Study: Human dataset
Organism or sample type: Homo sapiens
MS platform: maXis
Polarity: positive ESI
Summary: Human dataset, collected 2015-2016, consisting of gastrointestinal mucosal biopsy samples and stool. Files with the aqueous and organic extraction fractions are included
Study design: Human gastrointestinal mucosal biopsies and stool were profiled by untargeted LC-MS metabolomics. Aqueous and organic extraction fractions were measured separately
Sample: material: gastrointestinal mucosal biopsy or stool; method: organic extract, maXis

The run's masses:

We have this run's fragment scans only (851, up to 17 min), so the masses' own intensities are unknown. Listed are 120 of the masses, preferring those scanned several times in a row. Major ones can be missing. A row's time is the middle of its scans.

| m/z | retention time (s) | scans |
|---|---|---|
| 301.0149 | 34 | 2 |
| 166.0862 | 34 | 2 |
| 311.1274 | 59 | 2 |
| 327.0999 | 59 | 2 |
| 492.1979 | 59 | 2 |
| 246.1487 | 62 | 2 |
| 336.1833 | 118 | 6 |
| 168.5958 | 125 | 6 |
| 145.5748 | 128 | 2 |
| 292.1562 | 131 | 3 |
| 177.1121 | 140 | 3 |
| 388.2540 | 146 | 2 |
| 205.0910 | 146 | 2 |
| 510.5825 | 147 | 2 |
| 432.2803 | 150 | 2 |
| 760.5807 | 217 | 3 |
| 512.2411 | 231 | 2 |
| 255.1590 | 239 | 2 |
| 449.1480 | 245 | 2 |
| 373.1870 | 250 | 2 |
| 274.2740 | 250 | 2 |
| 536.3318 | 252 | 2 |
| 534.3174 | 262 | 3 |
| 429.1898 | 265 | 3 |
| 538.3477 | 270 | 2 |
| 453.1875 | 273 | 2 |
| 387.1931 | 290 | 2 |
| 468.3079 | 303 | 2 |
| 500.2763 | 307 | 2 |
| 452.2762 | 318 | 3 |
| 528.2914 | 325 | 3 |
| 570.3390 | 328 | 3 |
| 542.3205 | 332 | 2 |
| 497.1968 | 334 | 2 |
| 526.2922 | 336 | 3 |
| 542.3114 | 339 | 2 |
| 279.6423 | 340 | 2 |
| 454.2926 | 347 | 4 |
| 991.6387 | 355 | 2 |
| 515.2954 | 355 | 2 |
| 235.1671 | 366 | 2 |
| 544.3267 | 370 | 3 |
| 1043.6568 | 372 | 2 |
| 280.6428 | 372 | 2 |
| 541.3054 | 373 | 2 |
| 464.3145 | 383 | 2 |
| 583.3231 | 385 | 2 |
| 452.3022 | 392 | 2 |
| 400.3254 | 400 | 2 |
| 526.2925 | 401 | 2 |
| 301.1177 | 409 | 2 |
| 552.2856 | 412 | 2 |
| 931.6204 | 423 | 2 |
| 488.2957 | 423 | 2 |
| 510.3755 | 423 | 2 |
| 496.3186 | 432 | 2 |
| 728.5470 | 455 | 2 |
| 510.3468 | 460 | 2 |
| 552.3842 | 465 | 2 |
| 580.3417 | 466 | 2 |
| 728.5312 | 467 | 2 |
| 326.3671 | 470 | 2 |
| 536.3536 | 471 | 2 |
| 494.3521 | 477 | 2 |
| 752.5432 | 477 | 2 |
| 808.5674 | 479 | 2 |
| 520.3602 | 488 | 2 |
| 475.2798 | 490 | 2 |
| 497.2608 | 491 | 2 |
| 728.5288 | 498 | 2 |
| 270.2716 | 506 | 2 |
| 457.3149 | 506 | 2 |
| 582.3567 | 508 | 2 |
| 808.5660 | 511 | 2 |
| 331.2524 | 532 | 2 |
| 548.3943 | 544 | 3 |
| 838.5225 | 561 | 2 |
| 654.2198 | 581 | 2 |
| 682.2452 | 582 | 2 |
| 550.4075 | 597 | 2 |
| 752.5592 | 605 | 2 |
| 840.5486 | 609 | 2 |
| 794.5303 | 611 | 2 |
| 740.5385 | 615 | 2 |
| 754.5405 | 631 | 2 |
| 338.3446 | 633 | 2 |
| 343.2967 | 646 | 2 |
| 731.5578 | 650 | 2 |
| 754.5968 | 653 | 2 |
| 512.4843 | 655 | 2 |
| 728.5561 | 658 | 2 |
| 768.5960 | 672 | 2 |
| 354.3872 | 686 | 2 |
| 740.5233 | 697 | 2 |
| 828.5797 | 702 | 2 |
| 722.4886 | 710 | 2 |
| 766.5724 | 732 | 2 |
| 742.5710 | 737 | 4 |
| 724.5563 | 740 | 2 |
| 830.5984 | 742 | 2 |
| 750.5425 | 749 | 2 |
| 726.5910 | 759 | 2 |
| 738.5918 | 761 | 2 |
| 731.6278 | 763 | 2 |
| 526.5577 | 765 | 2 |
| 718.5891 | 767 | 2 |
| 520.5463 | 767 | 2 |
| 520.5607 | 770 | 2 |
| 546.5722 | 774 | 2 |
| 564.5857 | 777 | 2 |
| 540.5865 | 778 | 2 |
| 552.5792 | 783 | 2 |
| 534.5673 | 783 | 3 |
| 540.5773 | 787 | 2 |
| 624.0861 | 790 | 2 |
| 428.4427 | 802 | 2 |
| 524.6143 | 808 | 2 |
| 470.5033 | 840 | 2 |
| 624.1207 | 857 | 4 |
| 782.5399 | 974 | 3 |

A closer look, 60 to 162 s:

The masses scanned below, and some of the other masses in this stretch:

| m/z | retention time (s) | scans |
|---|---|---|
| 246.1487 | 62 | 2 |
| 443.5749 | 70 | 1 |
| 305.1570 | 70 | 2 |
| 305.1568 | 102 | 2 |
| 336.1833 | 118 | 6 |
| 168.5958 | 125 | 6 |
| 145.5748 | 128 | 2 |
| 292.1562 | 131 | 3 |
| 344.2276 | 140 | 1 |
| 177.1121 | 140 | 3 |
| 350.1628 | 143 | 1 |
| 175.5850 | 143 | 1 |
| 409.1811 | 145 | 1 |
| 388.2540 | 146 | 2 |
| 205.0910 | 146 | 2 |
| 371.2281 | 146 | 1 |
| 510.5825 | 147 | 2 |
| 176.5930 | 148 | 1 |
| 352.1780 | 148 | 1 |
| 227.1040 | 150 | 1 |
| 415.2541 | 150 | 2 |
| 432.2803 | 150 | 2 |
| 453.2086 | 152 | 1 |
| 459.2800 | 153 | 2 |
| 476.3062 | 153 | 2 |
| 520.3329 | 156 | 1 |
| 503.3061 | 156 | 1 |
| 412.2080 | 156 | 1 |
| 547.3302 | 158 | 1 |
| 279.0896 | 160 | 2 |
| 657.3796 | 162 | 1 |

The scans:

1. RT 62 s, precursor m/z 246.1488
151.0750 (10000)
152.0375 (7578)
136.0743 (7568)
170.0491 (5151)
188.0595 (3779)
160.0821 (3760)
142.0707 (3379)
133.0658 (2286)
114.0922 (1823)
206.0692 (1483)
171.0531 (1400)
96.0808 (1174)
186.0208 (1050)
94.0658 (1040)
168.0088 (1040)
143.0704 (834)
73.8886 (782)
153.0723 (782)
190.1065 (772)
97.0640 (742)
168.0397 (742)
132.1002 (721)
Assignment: Low-mass fragments fit 114.0922 C6H12NO+, 96.0808 C6H10N+, 94.0658 C6H8N+.

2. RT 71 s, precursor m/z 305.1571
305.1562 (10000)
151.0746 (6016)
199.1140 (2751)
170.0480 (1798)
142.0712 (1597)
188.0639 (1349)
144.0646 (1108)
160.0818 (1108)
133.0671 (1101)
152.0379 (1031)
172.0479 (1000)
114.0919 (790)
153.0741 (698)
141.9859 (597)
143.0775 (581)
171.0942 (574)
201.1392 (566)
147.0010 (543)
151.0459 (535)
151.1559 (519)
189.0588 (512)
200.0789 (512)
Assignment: No confident match or formula.

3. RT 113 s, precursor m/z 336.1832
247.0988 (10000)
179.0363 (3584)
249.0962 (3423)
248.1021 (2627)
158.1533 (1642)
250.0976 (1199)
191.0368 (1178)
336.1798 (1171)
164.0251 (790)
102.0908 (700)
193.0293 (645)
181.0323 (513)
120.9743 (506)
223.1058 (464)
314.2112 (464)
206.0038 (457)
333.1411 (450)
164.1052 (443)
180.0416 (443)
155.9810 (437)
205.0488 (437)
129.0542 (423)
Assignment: Tentatively Hydroxychloroquine, CCN(CCO)CCCC(C)Nc1ccnc2cc(Cl)ccc12 (C18H26ClN3O, [M+H]+). Confidence 0.58. Likely class: Quinolines and derivatives.
Peak assignments: 102.0908 = C5H12NO+ | 158.1533 = C9H20NO+ | 179.0363 = C9H8ClN2+ | 191.0368 = C10H8ClN2+ | 247.0988 = C14H16ClN2+ (loss of C4H11NO) | 336.1798 = precursor
Possible structures for C18H26ClN3O [M+H]+ (probability): Hydroxychloroquine, CCN(CCO)CCCC(C)Nc1ccnc2cc(Cl)ccc12 58% | CCN(CCO)CCCC(C)Nc1ccnc2ccc(Cl)cc12 4% | not listed 38%

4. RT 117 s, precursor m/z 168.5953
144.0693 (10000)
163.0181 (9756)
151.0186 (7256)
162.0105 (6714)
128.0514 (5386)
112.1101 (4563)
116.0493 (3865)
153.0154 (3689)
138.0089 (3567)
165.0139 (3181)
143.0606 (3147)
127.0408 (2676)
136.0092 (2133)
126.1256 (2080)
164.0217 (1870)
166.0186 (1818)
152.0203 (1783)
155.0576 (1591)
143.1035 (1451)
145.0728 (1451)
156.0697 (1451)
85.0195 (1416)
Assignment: Unknown.

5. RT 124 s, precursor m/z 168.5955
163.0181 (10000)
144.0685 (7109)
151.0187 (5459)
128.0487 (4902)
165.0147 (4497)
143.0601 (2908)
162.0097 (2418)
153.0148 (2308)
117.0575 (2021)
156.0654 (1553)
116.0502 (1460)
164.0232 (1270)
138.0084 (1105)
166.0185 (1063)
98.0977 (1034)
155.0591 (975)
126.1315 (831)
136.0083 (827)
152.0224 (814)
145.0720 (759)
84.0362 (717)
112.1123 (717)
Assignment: Unassigned.

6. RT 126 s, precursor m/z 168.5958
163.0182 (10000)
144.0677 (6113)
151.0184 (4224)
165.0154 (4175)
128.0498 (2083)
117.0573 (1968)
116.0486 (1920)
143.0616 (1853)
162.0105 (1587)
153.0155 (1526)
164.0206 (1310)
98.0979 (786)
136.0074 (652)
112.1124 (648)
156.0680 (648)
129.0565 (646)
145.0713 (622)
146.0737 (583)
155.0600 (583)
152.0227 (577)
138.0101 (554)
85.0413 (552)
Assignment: No confident match or formula.

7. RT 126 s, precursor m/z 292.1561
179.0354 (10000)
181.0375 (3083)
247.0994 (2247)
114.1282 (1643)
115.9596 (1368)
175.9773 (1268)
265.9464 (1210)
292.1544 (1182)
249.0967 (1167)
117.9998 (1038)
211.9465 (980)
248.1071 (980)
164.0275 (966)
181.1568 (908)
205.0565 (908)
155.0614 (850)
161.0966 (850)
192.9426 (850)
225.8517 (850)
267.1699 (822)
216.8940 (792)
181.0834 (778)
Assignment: C16H23ClN3+; most likely C16H22ClN3 as [M+H]+. No structure assigned. Confidence 0.89. Likely class: Quinolines and derivatives.
Peak assignments: 114.1282 = C7H16N+ | 179.0354 = C9H8ClN2+ | 247.0994 = C14H16ClN2+ (loss of C2H7N) | 292.1544 = precursor
Possible structures for C16H22ClN3 [M+H]+ (probability): Desethylchloroquine, CCNCCCC(C)Nc1ccnc2cc(Cl)ccc12 47% | CCNCCCC(C)Nc1ccnc2cccc(Cl)c12 (in silico) 3% | not listed 50%

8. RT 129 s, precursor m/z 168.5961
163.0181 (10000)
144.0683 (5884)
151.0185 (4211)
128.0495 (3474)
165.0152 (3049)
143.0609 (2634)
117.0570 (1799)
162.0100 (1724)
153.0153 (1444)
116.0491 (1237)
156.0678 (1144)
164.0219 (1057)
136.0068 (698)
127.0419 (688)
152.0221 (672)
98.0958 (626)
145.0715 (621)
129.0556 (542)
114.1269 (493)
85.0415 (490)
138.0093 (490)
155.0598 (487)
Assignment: Not annotated.

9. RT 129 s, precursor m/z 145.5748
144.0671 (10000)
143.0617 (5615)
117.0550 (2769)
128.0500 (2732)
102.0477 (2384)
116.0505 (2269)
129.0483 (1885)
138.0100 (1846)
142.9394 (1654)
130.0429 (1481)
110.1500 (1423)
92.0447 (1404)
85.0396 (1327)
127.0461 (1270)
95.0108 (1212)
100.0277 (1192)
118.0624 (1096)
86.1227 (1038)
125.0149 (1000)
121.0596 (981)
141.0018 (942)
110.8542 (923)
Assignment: No confident match or formula.

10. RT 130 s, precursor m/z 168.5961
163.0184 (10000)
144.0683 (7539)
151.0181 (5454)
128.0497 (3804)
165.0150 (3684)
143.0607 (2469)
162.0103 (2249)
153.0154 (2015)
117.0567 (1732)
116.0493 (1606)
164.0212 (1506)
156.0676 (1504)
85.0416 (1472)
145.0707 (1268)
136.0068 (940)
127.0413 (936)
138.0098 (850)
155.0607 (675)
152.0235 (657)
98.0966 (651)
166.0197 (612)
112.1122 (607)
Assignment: No confident match or formula.

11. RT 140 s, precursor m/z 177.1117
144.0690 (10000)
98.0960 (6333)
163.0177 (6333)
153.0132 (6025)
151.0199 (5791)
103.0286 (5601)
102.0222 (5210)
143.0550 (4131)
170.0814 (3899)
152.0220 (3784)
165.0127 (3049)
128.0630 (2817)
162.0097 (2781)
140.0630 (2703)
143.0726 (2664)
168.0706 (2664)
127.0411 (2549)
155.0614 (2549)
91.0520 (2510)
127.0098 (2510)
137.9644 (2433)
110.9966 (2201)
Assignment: Best ion formula, uncertain: C8H17O4+. Possibly formed in the source. Much of the strong signal is not assigned to this ion.

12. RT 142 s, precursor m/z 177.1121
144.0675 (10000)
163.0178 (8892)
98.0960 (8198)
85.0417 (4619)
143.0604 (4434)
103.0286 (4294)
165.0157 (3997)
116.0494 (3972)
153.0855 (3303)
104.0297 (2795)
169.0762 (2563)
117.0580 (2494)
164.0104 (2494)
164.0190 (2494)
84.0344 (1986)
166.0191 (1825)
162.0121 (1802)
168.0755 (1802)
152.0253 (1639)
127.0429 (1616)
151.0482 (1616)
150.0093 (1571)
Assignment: Low-mass fragments fit 116.0494 C8H6N+, 98.0960 C6H12N+.

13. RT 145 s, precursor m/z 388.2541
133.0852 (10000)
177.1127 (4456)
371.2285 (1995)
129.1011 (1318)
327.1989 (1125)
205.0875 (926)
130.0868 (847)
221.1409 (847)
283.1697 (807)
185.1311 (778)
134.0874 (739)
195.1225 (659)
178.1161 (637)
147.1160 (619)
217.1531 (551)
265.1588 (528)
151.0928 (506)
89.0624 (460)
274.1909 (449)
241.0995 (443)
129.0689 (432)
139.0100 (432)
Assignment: Likely Octaethylene glycol, OCCOCCOCCOCCOCCOCCOCCOCCO (C16H34O9, [M+NH4]+). Confidence 0.78.
Peak assignments: 129.0689 = C10H9+ | 133.0852 = C6H13O3+ | 147.1160 = C11H15+ | 177.1127 = C8H17O4+ | 185.1311 = C14H17+ | 195.1225 = C8H19O5+ | 327.1989 = C14H31O8+ (loss of C2H7NO) | 371.2285 = C16H35O9+ (loss of NH3)
Possible structures for C16H34O9 [M+NH4]+ (probability): Octaethylene glycol, OCCOCCOCCOCCOCCOCCOCCOCCO 78% | not listed 22%

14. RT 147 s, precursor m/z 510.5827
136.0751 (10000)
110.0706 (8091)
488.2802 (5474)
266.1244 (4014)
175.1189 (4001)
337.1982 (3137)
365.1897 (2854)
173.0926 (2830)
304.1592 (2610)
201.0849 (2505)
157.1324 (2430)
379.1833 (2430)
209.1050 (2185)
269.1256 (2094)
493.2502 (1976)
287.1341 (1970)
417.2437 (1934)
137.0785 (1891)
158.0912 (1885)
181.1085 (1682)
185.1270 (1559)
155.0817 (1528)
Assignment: No confident match or formula.

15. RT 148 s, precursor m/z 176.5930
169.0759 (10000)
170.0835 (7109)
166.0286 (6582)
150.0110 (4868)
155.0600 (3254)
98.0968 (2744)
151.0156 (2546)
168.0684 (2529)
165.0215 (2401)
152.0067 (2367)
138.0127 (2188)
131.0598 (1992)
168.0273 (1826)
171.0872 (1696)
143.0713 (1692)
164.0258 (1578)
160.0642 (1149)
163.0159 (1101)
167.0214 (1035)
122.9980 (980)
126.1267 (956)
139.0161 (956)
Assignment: No annotation.

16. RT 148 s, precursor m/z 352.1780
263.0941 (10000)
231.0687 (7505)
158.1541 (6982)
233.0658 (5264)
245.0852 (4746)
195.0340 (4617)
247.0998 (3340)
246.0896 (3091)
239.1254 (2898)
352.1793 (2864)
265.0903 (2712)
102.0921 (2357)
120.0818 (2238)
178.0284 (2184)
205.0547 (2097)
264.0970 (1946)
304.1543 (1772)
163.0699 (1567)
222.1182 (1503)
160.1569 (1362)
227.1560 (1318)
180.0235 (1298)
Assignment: Best ion formula, uncertain: C18H27ClN3O2+.

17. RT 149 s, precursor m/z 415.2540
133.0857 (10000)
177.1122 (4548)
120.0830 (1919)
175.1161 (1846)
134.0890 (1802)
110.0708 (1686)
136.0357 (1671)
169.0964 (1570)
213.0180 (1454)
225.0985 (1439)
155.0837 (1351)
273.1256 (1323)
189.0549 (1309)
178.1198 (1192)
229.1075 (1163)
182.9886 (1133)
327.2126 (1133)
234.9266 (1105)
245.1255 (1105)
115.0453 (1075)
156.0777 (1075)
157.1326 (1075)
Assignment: Best ion formula, uncertain: C18H39O10+. A better scan would help confirm this. Much of the strong signal is not assigned to this ion.

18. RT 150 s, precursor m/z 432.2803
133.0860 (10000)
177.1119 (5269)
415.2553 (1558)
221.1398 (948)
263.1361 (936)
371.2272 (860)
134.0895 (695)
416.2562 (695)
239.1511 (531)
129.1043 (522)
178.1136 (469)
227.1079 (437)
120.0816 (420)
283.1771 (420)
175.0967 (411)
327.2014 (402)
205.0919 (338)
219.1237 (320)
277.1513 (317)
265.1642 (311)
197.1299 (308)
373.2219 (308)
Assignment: [M+NH4]+ of C18H38O10: Nonaethylene glycol, OCCOCCOCCOCCOCCOCCOCCOCCOCCO, or an isomer much like it. Confidence 0.92. Likely class: Organooxygen compounds.
Peak assignments: 133.0860 = C6H13O3+ | 175.0967 = C8H15O4+ | 177.1119 = C8H17O4+ | 221.1398 = C10H21O5+ | 227.1079 = C15H15O2+ | 327.2014 = C14H31O8+ | 371.2272 = C16H35O9+ (loss of C2H7NO) | 415.2553 = C18H39O10+ (loss of NH3)
Possible structures for C18H38O10 [M+NH4]+ (probability): Nonaethylene glycol, OCCOCCOCCOCCOCCOCCOCCOCCOCCO 44% | not listed 56%

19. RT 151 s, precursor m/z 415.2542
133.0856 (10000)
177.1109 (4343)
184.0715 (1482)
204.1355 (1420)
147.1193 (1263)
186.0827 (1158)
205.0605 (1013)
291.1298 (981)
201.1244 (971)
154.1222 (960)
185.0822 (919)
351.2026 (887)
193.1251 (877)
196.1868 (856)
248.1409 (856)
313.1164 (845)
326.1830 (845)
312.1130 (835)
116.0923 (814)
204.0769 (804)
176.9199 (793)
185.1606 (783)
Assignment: Elutes with scan 18, and together they fit one molecule, C18H38O10, as [M+NH4]+ there and [M+H]+ here. Tentatively Nonaethylene glycol, OCCOCCOCCOCCOCCOCCOCCOCCOCCO (C18H38O10, [M+H]+). A better scan would help confirm this. Confidence 0.68.
Peak assignments: 133.0856 = C6H13O3+ | 177.1109 = C8H17O4+ | 185.0822 = C9H13O4+ | 351.2026 = C16H31O8+
Possible structures for C18H38O10 [M+H]+ (probability): Nonaethylene glycol, OCCOCCOCCOCCOCCOCCOCCOCCOCCO 68% | not listed 32%

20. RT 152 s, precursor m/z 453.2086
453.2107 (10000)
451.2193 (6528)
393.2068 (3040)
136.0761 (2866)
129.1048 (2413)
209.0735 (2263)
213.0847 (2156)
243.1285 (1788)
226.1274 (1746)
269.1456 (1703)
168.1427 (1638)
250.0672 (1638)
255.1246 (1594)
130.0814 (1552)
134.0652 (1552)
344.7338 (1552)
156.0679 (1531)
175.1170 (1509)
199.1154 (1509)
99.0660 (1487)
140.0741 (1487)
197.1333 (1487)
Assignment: Comes out with scan 18, and together they fit one molecule, C18H38O10, as [M+NH4]+ there and [M+K]+ here. That would make the ion C18H38KO10+.

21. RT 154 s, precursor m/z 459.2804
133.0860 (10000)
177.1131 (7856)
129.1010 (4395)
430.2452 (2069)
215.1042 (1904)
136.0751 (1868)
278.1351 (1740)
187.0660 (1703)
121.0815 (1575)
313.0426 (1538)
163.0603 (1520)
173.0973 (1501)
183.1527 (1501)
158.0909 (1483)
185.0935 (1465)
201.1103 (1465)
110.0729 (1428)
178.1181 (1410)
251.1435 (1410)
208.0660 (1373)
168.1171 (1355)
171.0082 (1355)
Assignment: Not annotated.

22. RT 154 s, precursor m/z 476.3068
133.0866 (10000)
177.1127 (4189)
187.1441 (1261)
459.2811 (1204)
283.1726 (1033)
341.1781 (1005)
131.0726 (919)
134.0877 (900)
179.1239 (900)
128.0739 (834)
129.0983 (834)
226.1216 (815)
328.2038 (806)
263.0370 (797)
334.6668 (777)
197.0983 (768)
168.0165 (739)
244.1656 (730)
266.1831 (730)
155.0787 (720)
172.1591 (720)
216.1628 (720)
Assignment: Tentatively decaethylene glycol, OCCOCCOCCOCCOCCOCCOCCOCCOCCOCCO (C20H42O11, [M+NH4]+). Confidence 0.53.
Peak assignments: 133.0866 = C6H13O3+ | 177.1127 = C8H17O4+ | 226.1216 = C15H16NO+ | 283.1726 = C12H27O7+ | 459.2811 = C20H43O11+ (loss of NH3)
Possible structures for C20H42O11 [M+NH4]+ (probability): decaethylene glycol, OCCOCCOCCOCCOCCOCCOCCOCCOCCOCCO 53% | not listed 47%

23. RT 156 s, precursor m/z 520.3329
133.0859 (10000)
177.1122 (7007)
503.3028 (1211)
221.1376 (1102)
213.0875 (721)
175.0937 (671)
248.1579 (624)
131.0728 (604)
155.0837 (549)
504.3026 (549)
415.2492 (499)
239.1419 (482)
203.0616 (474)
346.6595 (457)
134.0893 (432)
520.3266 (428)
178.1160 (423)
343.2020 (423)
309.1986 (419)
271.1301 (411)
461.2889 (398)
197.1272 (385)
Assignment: [M+NH4]+ of C22H46O12; probably undecaethylene glycol, OCCOCCOCCOCCOCCOCCOCCOCCOCCOCCOCCO or a near isomer. Confidence 0.87. Likely class: Organooxygen compounds.
Peak assignments: 133.0859 = C6H13O3+ | 177.1122 = C8H17O4+ | 221.1376 = C10H21O5+ | 239.1419 = C17H19O+ | 503.3028 = C22H47O12+ (loss of NH3) | 504.3026 = C21H46NO12+ (loss of CH4) | 520.3266 = precursor
Possible structures for C22H46O12 [M+NH4]+ (probability): undecaethylene glycol, OCCOCCOCCOCCOCCOCCOCCOCCOCCOCCOCCO 40% | not listed 60%

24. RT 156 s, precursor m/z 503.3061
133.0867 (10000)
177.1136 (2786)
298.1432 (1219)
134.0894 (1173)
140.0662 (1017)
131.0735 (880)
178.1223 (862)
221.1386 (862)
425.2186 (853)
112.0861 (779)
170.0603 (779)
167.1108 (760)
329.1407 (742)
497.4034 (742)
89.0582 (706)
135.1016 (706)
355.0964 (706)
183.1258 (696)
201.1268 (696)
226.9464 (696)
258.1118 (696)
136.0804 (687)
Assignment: Comes out with scan 23, and the two masses fit one molecule, C22H46O12, as [M+NH4]+ there and [M+H]+ here. Likely undecaethylene glycol, OCCOCCOCCOCCOCCOCCOCCOCCOCCOCCOCCO (C22H46O12, [M+H]+). Confidence 0.85. Likely class: Organooxygen compounds.
Peak assignments: 133.0867 = C6H13O3+ | 135.1016 = C6H15O3+ | 201.1268 = C14H17O+ | 221.1386 = C10H21O5+
Possible structures for C22H46O12 [M+H]+ (probability): undecaethylene glycol, OCCOCCOCCOCCOCCOCCOCCOCCOCCOCCOCCO 85% | not listed 15%

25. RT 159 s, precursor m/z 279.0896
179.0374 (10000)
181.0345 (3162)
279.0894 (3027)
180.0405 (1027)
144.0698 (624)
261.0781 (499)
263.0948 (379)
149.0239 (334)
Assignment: C14H16ClN2O2+; most likely C14H15ClN2O2 as [M+H]+. No structure assigned. Confidence 0.76. Likely class: Quinolines and derivatives.
Peak assignments: 179.0374 = C9H8ClN2+ | 261.0781 = C14H14ClN2O+ (loss of H2O) | 279.0894 = precursor
Possible structures for C14H15ClN2O2 [M+H]+ (probability): 4-[(5-chloroquinolin-8-yl)amino]pentanoic acid, CC(CCC(=O)O)Nc1ccc(Cl)c2cccnc12 13% | 4-[(7-chloroquinolin-4-yl)amino]pentanoic acid, CC(CCC(=O)O)Nc1ccnc2cc(Cl)ccc12 12% | not listed 75%

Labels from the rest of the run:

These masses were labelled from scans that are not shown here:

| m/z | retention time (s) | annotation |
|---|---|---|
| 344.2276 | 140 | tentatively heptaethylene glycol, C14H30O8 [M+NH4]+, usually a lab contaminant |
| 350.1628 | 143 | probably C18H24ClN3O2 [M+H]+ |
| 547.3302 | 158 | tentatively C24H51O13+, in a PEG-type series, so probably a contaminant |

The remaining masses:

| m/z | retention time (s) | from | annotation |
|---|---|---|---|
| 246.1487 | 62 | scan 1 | unknown |
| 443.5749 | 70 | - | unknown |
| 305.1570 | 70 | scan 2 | unknown |
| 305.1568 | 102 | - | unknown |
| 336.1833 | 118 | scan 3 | tentatively Hydroxychloroquine, C18H26ClN3O [M+H]+ |
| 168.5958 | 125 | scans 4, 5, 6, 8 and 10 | unknown |
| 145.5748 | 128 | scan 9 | unknown |
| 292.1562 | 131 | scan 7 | probably C16H22ClN3 [M+H]+ |
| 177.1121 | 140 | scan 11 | tentatively C8H17O4+ (the spectrum may be mixed) |
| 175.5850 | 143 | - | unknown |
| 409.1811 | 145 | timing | probably [M+K]+ of the molecule that gives 388.2540 (likely Octaethylene glycol), usually a lab contaminant |
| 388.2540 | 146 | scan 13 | likely Octaethylene glycol, C16H34O9 [M+NH4]+, usually a lab contaminant |
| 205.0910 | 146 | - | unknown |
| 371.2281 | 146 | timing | probably [M+H]+ of the molecule that gives 388.2540 (likely Octaethylene glycol), usually a lab contaminant |
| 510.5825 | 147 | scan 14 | unknown |
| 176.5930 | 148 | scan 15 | unknown |
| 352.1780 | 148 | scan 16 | tentatively C18H27ClN3O2+ |
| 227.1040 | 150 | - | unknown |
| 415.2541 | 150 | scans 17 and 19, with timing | probably [M+H]+ of the molecule that gives 432.2803 (Nonaethylene glycol or an isomer), usually a lab contaminant |
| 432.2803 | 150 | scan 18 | Nonaethylene glycol or an isomer, C18H38O10 [M+NH4]+, usually a lab contaminant |
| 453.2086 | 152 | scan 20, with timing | probably [M+K]+ of the molecule that gives 432.2803 (Nonaethylene glycol or an isomer), usually a lab contaminant |
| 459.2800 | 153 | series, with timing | probably [M+H]+ of the molecule that gives 476.3062 (tentatively decaethylene glycol), usually a lab contaminant |
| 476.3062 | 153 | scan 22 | tentatively decaethylene glycol, C20H42O11 [M+NH4]+, usually a lab contaminant |
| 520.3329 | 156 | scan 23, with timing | probably [M+NH4]+ of the molecule that gives 503.3061 (likely undecaethylene glycol), usually a lab contaminant |
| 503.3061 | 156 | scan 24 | likely undecaethylene glycol, C22H46O12 [M+H]+, usually a lab contaminant |
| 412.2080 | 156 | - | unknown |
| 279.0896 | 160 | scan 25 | probably C14H15ClN2O2 [M+H]+ |
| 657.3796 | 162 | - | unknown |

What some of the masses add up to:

- At 146 s, 3 masses probably come from one molecule, likely Octaethylene glycol (C16H34O9), usually a lab contaminant: 388.2540 [M+NH4]+, 371.2281 [M+H]+ and 409.1811 [M+K]+.
- At 150 s, 3 masses probably come from one molecule, Nonaethylene glycol or an isomer (C18H38O10), usually a lab contaminant: 432.2803 [M+NH4]+, 415.2541 [M+H]+ and 453.2086 [M+K]+.
- At 153 s, 2 masses probably come from one molecule, tentatively decaethylene glycol (C20H42O11), usually a lab contaminant: 476.3062 [M+NH4]+ and 459.2800 [M+H]+.
- At 156 s, 2 masses probably come from one molecule, likely undecaethylene glycol (C22H46O12), usually a lab contaminant: 503.3061 [M+H]+ and 520.3329 [M+NH4]+.